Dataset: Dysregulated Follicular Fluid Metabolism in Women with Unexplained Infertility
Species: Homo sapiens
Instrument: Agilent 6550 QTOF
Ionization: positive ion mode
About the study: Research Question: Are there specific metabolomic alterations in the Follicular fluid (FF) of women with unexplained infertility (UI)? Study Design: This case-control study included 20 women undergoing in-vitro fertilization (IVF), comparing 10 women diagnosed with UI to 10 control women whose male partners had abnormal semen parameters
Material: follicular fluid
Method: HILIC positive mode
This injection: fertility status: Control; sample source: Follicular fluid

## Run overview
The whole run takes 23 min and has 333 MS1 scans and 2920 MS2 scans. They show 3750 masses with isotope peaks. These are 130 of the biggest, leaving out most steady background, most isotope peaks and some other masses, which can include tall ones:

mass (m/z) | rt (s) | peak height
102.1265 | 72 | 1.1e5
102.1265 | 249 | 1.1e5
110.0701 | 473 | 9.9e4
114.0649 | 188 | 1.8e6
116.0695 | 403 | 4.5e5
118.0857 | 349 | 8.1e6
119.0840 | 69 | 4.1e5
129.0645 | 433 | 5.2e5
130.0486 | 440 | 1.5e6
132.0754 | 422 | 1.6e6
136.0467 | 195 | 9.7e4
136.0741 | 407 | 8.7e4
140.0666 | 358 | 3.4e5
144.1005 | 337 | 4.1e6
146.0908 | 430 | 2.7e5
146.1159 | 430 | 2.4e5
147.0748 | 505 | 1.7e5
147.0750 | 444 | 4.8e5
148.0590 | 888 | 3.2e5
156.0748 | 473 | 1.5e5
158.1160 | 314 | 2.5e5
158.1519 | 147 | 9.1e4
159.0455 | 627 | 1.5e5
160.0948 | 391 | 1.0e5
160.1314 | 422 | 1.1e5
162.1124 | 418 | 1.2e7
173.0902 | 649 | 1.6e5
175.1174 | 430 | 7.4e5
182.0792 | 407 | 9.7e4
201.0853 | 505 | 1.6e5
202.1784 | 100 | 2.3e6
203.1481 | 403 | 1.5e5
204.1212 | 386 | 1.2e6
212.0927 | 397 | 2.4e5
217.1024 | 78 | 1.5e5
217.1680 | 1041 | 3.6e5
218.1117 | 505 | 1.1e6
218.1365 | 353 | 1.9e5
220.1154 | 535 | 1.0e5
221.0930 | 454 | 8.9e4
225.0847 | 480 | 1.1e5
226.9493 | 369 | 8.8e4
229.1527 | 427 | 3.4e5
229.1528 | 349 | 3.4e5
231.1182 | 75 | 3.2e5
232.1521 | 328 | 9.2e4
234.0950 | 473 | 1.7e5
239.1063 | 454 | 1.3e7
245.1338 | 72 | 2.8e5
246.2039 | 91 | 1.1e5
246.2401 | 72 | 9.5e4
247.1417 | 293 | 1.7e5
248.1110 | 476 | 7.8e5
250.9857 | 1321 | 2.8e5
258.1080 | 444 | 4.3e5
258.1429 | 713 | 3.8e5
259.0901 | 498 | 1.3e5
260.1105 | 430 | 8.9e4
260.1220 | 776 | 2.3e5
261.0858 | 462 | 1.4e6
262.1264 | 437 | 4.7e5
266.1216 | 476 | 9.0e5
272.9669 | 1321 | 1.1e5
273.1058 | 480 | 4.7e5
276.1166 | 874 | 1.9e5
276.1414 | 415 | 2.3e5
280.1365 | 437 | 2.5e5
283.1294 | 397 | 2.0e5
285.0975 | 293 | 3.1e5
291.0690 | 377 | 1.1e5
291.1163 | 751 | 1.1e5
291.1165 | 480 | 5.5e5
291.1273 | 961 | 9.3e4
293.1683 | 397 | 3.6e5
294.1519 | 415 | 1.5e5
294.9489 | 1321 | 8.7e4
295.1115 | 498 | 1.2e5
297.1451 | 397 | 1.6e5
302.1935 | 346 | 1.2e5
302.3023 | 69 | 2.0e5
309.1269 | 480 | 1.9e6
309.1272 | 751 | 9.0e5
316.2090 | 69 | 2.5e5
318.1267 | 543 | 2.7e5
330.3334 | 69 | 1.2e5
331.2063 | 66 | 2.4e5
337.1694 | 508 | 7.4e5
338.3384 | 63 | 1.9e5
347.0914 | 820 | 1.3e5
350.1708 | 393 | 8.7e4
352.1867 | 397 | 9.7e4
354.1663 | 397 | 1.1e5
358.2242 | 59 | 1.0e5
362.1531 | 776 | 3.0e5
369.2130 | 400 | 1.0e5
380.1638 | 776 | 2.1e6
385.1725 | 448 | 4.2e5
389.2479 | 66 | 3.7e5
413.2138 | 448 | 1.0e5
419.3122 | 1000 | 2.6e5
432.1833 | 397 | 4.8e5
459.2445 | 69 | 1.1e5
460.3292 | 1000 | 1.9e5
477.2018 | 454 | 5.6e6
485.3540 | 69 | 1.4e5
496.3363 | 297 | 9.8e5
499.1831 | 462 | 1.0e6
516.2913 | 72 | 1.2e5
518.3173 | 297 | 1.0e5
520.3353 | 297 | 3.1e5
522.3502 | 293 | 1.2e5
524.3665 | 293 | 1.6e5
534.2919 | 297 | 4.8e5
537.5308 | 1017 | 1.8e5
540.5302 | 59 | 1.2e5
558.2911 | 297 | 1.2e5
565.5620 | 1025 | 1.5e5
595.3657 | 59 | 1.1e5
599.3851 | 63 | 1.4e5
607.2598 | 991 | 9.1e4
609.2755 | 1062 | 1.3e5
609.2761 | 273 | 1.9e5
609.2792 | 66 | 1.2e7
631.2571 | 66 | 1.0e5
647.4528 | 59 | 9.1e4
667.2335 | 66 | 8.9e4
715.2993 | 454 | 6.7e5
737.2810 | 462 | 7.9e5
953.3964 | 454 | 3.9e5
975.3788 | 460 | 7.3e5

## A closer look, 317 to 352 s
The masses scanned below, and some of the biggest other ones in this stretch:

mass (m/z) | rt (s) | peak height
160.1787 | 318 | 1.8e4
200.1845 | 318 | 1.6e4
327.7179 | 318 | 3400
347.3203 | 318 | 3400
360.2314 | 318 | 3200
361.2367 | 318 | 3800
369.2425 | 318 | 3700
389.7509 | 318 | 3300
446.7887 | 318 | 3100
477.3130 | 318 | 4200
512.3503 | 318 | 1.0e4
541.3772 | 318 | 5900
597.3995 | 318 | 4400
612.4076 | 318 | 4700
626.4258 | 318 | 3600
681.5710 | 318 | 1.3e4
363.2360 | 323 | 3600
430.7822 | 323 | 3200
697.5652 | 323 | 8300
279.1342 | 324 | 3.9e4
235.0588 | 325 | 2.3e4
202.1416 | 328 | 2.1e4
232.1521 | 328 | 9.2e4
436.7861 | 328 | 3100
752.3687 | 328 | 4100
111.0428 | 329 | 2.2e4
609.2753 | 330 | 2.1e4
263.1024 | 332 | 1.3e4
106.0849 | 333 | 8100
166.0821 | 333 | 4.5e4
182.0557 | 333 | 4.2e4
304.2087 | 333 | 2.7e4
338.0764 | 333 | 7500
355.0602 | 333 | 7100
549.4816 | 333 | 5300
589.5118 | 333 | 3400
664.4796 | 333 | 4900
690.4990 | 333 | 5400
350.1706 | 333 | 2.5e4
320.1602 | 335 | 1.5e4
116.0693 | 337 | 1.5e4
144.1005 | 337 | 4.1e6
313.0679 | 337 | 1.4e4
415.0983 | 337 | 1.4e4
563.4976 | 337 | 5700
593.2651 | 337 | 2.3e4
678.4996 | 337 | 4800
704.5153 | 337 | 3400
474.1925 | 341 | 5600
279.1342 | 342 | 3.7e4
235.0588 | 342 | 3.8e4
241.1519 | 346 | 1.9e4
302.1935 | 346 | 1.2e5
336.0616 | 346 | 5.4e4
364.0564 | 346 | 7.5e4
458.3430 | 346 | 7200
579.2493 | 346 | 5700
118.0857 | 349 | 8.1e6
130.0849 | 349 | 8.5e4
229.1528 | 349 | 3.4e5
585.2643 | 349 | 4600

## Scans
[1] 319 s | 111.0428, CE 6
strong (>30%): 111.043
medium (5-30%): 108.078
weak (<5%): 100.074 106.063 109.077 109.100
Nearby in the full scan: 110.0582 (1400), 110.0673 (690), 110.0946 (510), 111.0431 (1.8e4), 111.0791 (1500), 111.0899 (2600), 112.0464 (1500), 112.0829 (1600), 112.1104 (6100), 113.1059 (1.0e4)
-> Ion formula probably C6H7O2+. May be an in-source fragment.

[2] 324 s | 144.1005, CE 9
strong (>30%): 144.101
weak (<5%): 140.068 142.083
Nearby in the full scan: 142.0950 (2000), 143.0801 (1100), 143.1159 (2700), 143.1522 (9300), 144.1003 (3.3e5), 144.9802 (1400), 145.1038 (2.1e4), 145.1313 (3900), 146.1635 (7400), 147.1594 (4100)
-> Ion formula probably C7H14NO2+. May be an in-source fragment.

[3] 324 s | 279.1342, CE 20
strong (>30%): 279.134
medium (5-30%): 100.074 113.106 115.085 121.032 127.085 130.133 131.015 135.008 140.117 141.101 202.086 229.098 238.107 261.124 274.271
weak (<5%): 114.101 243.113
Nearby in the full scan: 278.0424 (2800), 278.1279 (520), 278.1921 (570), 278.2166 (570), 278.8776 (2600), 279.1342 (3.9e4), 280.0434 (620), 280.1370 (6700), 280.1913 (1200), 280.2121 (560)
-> Neutral losses: H2O to 261.124, 2 H2O to 243.113. Low-mass fragments fit 140.117 C7H14N3+, 113.106 C6H13N2+. No confident formula. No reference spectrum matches.

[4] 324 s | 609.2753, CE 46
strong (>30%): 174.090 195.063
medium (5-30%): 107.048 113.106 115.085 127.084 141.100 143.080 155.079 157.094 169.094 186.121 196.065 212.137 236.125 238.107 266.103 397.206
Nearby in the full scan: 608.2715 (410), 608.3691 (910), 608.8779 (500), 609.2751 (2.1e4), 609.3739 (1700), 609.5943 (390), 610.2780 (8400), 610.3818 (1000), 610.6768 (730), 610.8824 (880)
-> Tentatively Reserpine, COC(=O)C1C2CC3c4[nH]c5cc(OC)ccc5c4CCN3CC2CC(OC(=O)c2cc(OC)c(OC)c(OC)c2)C1OC (C33H40N2O9, [M+H]+). Confidence 0.61.
Peaks:
- 107.048 C7H7O+
- 113.106 C6H13N2+
- 115.085 C5H11N2O+
- 141.100 C7H13N2O+
- 143.080 C6H11N2O2+
- 174.090 C11H12NO+
- 195.063 C10H11O4+
- 238.107 C15H14N2O+•
Chance of each structure for C33H40N2O9 [M+H]+:
- Reserpine, COC(=O)C1C2CC3c4[nH]c5cc(OC)ccc5c4CCN3CC2CC(OC(=O)c2cc(OC)c(OC)c(OC)c2)C1OC 0.61
- Methoserpidine, COC(=O)C1C2CC3c4[nH]c5ccc(OC)cc5c4CCN3CC2CC(OC(=O)c2cc(OC)c(OC)c(OC)c2)C1OC 0.12
- other 0.27

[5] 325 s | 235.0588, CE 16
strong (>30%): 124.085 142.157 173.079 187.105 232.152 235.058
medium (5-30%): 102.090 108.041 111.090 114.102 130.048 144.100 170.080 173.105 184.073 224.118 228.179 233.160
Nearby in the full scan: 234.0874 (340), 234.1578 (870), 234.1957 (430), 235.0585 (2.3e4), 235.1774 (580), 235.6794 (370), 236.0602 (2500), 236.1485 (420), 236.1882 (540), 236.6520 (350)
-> Low-mass fragments fit 130.048 C5H8NO3+, 124.085 C6H10N3+. No confident formula. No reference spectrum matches.

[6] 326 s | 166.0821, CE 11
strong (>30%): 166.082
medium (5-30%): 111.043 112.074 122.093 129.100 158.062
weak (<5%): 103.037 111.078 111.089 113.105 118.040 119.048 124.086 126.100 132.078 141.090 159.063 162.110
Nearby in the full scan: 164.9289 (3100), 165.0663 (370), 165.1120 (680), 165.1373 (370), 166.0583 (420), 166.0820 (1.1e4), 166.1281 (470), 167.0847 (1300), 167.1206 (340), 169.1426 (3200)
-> Appears at about the same time as scan 2, and the two masses fit one molecule, C7H13NO2, as [M+H]+ there and [M+Na]+ here. That would make the ion C7H13NNaO2+.

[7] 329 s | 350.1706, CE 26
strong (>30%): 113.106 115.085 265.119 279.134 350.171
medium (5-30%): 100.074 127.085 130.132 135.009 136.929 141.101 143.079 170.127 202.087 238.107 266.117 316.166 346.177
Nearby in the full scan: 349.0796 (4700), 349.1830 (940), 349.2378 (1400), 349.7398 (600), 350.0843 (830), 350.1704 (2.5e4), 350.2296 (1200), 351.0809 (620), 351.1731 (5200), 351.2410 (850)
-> Ion formula probably C17H29KNO4+. Another ion of the same compound would help confirm this.

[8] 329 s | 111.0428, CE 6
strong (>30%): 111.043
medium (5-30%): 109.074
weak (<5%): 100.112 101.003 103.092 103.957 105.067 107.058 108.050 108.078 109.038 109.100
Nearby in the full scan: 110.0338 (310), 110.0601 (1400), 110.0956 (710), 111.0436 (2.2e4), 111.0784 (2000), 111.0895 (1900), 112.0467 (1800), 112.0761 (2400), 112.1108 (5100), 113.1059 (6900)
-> Ion formula probably C6H7O2+. May be an in-source fragment.

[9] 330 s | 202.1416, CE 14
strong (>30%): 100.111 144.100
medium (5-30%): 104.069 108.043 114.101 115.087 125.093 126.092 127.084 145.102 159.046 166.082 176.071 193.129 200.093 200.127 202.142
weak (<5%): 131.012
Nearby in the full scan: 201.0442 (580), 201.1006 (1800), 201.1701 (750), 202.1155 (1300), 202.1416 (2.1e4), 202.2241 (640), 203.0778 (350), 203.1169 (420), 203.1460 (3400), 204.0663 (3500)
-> Ion formula probably C10H20NO3+. Confidence 0.58.
Peaks:
- 100.111 C6H14N+
- 104.069 C4H10NO2+ loss of C6H10O
- 108.043 C6H6NO+
- 144.100 C7H14NO2+ loss of C3H6O
- 202.142 precursor

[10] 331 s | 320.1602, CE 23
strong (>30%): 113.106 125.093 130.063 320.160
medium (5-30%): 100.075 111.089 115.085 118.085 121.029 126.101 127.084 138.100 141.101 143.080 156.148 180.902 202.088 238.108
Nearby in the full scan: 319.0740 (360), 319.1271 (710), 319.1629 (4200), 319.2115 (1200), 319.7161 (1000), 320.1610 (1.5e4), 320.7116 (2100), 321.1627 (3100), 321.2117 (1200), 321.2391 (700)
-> Low-mass fragments fit 156.148 C8H18N3+, 143.080 C6H11N2O2+, 126.101 C6H12N3+, 118.085 C5H12NO2+, 115.085 C5H11N2O+, 113.106 C6H13N2+. No confident formula. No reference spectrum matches.

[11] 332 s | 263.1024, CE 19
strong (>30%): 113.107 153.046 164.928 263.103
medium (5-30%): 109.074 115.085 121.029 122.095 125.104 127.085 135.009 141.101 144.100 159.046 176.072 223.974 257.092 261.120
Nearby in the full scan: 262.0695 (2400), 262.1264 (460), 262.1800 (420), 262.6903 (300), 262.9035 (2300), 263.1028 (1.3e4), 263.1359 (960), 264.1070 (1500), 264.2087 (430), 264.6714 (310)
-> Low-mass fragments fit 122.095 C8H12N+, 115.085 C5H11N2O+. No confident formula. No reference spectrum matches.

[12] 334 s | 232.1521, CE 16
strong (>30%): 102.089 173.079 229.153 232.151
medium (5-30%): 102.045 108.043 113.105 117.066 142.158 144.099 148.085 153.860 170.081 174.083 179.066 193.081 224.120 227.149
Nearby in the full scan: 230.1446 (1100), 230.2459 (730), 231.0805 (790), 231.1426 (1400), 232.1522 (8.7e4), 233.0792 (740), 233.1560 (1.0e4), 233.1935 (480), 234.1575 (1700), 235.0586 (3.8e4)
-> Ion formula probably C11H22NO4+. A better scan would help confirm this.

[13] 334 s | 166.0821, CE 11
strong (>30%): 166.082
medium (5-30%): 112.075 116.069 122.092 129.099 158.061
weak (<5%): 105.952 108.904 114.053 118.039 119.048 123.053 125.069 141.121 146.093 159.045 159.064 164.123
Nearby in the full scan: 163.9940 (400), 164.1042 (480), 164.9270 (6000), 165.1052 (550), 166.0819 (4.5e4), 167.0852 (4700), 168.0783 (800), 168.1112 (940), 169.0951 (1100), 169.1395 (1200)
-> Comes out with scan 2, and together they fit one molecule, C7H13NO2, as [M+H]+ there and [M+Na]+ here. The ion is then C7H13NNaO2+.

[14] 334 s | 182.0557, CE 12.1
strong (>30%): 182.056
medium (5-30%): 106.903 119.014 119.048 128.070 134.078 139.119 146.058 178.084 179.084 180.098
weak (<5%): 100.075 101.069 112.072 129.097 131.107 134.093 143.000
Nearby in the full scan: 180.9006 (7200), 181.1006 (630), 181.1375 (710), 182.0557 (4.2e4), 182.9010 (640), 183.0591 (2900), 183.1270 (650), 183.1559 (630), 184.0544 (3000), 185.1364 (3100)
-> Appears at about the same time as scan 2, and together they fit one molecule, C7H13NO2, as [M+H]+ there and [M+K]+ here. So this ion is probably C7H13KNO2+.

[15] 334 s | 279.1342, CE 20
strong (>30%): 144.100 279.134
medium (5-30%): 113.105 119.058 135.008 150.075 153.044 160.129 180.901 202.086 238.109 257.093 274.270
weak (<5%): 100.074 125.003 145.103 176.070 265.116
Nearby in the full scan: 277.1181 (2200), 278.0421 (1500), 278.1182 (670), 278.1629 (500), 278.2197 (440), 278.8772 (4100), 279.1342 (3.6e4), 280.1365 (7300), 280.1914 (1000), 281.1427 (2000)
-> No confident formula. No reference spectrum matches.

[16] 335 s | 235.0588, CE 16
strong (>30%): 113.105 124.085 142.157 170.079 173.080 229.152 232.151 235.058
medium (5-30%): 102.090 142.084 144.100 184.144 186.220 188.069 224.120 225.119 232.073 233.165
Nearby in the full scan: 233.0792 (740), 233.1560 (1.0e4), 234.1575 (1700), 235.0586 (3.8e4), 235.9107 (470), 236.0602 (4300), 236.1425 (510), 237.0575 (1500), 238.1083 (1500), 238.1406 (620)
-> Low-mass fragments fit 124.085 C6H10N3+. No confident formula. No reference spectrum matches.

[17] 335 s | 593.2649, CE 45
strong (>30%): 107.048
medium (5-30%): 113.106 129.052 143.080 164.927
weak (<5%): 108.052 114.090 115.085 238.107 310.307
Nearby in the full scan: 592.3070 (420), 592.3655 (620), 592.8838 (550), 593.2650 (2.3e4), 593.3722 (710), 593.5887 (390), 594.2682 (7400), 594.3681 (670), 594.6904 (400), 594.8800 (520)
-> Low-mass fragments fit 143.080 C6H11N2O2+, 113.106 C6H13N2+. No confident formula. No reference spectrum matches.

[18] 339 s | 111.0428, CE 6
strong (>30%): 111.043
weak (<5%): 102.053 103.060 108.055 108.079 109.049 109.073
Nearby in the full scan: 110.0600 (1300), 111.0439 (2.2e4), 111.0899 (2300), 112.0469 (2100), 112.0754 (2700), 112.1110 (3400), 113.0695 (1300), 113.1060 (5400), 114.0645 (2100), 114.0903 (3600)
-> Ion formula probably C6H7O2+. May be an in-source fragment.

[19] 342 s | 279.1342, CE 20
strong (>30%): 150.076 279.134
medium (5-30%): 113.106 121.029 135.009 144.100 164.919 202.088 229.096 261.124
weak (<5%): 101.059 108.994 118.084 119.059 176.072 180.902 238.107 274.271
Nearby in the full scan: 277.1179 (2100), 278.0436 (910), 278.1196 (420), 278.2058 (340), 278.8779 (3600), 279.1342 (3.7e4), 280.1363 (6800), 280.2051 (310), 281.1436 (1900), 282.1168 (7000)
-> Neutral losses: H2O to 261.124. Low-mass fragments fit 119.059 C7H7N2+, 113.106 C6H13N2+. No confident formula. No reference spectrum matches.

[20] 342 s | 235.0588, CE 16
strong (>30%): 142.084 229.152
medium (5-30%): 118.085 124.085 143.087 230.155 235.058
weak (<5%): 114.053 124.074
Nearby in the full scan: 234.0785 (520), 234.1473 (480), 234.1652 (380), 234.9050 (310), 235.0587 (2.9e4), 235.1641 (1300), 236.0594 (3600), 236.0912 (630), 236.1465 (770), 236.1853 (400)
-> Low-mass fragments fit 124.085 C6H10N3+, 118.085 C5H12NO2+. No confident formula. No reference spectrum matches.

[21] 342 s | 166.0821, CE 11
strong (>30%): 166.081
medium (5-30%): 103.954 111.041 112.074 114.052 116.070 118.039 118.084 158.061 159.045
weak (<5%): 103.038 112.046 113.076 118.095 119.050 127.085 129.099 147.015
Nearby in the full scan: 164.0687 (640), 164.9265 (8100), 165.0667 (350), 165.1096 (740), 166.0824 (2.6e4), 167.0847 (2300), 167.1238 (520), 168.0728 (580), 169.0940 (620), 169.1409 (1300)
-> This mass peaks at the same time as that of scan 2, and the two masses fit one molecule, C7H13NO2, as [M+H]+ there and [M+Na]+ here. The ion is then C7H13NNaO2+.

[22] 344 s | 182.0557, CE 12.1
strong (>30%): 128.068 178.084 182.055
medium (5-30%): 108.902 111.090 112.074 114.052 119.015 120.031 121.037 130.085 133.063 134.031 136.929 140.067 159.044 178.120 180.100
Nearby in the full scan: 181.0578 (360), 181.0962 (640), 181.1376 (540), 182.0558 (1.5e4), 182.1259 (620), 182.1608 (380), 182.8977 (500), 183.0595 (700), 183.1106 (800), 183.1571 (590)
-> This mass peaks at the same time as that of scan 2, and the two masses fit one molecule, C7H13NO2, as [M+H]+ there and [M+K]+ here. So this ion is probably C7H13KNO2+.

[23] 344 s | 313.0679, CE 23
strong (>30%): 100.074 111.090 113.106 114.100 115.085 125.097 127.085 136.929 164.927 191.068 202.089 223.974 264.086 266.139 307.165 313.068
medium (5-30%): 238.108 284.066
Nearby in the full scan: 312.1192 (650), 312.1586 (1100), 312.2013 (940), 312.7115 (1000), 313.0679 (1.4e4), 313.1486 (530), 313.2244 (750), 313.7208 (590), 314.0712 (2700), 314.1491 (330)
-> Low-mass fragments fit 115.085 C5H11N2O+, 113.106 C6H13N2+, 111.090 C6H11N2+. No confident formula. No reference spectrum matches.

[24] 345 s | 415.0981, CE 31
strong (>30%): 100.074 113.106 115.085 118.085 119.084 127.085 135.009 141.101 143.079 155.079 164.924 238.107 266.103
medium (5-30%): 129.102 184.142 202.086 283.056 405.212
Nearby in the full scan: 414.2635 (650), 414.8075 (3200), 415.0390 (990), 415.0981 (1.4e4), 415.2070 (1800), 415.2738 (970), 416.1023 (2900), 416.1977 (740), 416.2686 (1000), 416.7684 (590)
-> Neutral losses: C5H8O4 to 283.056. Low-mass fragments fit 129.102 C6H13N2O+, 119.084 C9H11+, 118.085 C5H12NO2+, 115.085 C5H11N2O+, 113.106 C6H13N2+. No confident formula. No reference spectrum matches.

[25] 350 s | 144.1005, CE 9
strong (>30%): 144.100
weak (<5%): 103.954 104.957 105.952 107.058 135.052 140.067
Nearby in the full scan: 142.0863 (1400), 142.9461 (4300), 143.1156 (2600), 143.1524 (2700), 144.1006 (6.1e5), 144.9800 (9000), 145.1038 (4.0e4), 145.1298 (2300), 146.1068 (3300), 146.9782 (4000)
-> Composition C7H14NO2+; not identified further. A better scan would help confirm this.

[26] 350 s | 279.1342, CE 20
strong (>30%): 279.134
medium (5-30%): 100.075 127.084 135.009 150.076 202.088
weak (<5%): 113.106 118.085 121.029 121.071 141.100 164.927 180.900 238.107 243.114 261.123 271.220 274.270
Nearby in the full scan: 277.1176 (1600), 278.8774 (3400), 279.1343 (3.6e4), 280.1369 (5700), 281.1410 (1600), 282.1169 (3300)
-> Neutral losses: H2O to 261.123, 2 H2O to 243.114. Low-mass fragments fit 118.085 C5H12NO2+, 113.106 C6H13N2+. No confident formula. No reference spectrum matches.

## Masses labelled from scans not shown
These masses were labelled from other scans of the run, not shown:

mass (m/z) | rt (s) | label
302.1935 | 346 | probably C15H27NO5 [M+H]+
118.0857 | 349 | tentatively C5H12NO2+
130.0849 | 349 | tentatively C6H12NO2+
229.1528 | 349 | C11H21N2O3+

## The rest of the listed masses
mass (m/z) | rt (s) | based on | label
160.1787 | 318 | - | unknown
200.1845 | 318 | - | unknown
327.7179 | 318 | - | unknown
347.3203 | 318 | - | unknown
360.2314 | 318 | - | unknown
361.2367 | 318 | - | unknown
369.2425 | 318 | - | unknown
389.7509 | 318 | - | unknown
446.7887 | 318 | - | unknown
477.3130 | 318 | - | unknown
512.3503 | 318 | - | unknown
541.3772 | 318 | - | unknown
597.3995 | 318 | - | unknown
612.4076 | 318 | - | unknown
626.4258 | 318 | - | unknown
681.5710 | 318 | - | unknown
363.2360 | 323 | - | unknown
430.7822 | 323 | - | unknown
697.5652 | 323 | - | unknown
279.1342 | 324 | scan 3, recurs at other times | unknown (perhaps background, or a peak's tail)
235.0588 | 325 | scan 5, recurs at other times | unknown (perhaps background, or a peak's tail)
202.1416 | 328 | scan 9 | tentatively C10H20NO3+
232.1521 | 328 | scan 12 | tentatively C11H22NO4+
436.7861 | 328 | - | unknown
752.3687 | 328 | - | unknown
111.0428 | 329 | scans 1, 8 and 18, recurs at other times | tentatively C6H7O2+ (perhaps background, or a peak's tail)
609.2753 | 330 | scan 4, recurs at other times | tentatively Reserpine, C33H40N2O9 [M+H]+, often an added standard (perhaps background, or a peak's tail)
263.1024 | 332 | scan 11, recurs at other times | unknown (perhaps background, or a peak's tail)
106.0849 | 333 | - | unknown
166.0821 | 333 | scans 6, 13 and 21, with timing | probably [M+Na]+ of the molecule that gives 144.1005 (tentatively C7H13NO2)
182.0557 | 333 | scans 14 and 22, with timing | probably [M+K]+ of the molecule that gives 144.1005 (tentatively C7H13NO2)
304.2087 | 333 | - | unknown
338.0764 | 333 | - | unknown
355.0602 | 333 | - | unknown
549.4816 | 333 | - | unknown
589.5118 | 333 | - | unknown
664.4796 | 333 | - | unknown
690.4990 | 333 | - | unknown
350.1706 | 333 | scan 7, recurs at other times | tentatively C17H29KNO4+ (perhaps background, or a peak's tail)
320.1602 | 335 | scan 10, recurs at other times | unknown (perhaps background, or a peak's tail)
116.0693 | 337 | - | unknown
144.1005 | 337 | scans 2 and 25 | tentatively C7H14NO2+, which with 166.0821 and 182.0557 fits [M+H]+ of C7H13NO2
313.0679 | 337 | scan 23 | unknown
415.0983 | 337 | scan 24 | unknown
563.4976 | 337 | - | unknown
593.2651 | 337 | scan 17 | unknown
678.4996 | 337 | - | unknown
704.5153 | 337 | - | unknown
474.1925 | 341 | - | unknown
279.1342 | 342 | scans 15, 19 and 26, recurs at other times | unknown (perhaps background, or a peak's tail)
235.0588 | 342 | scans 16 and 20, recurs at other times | unknown (perhaps background, or a peak's tail)
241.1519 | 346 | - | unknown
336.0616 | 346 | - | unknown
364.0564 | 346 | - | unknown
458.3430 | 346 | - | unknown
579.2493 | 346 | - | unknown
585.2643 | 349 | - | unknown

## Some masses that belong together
- At 337 s, 3 masses probably come from one molecule, C7H13NO2: 144.1005 [M+H]+, 166.0821 [M+Na]+ and 182.0557 [M+K]+.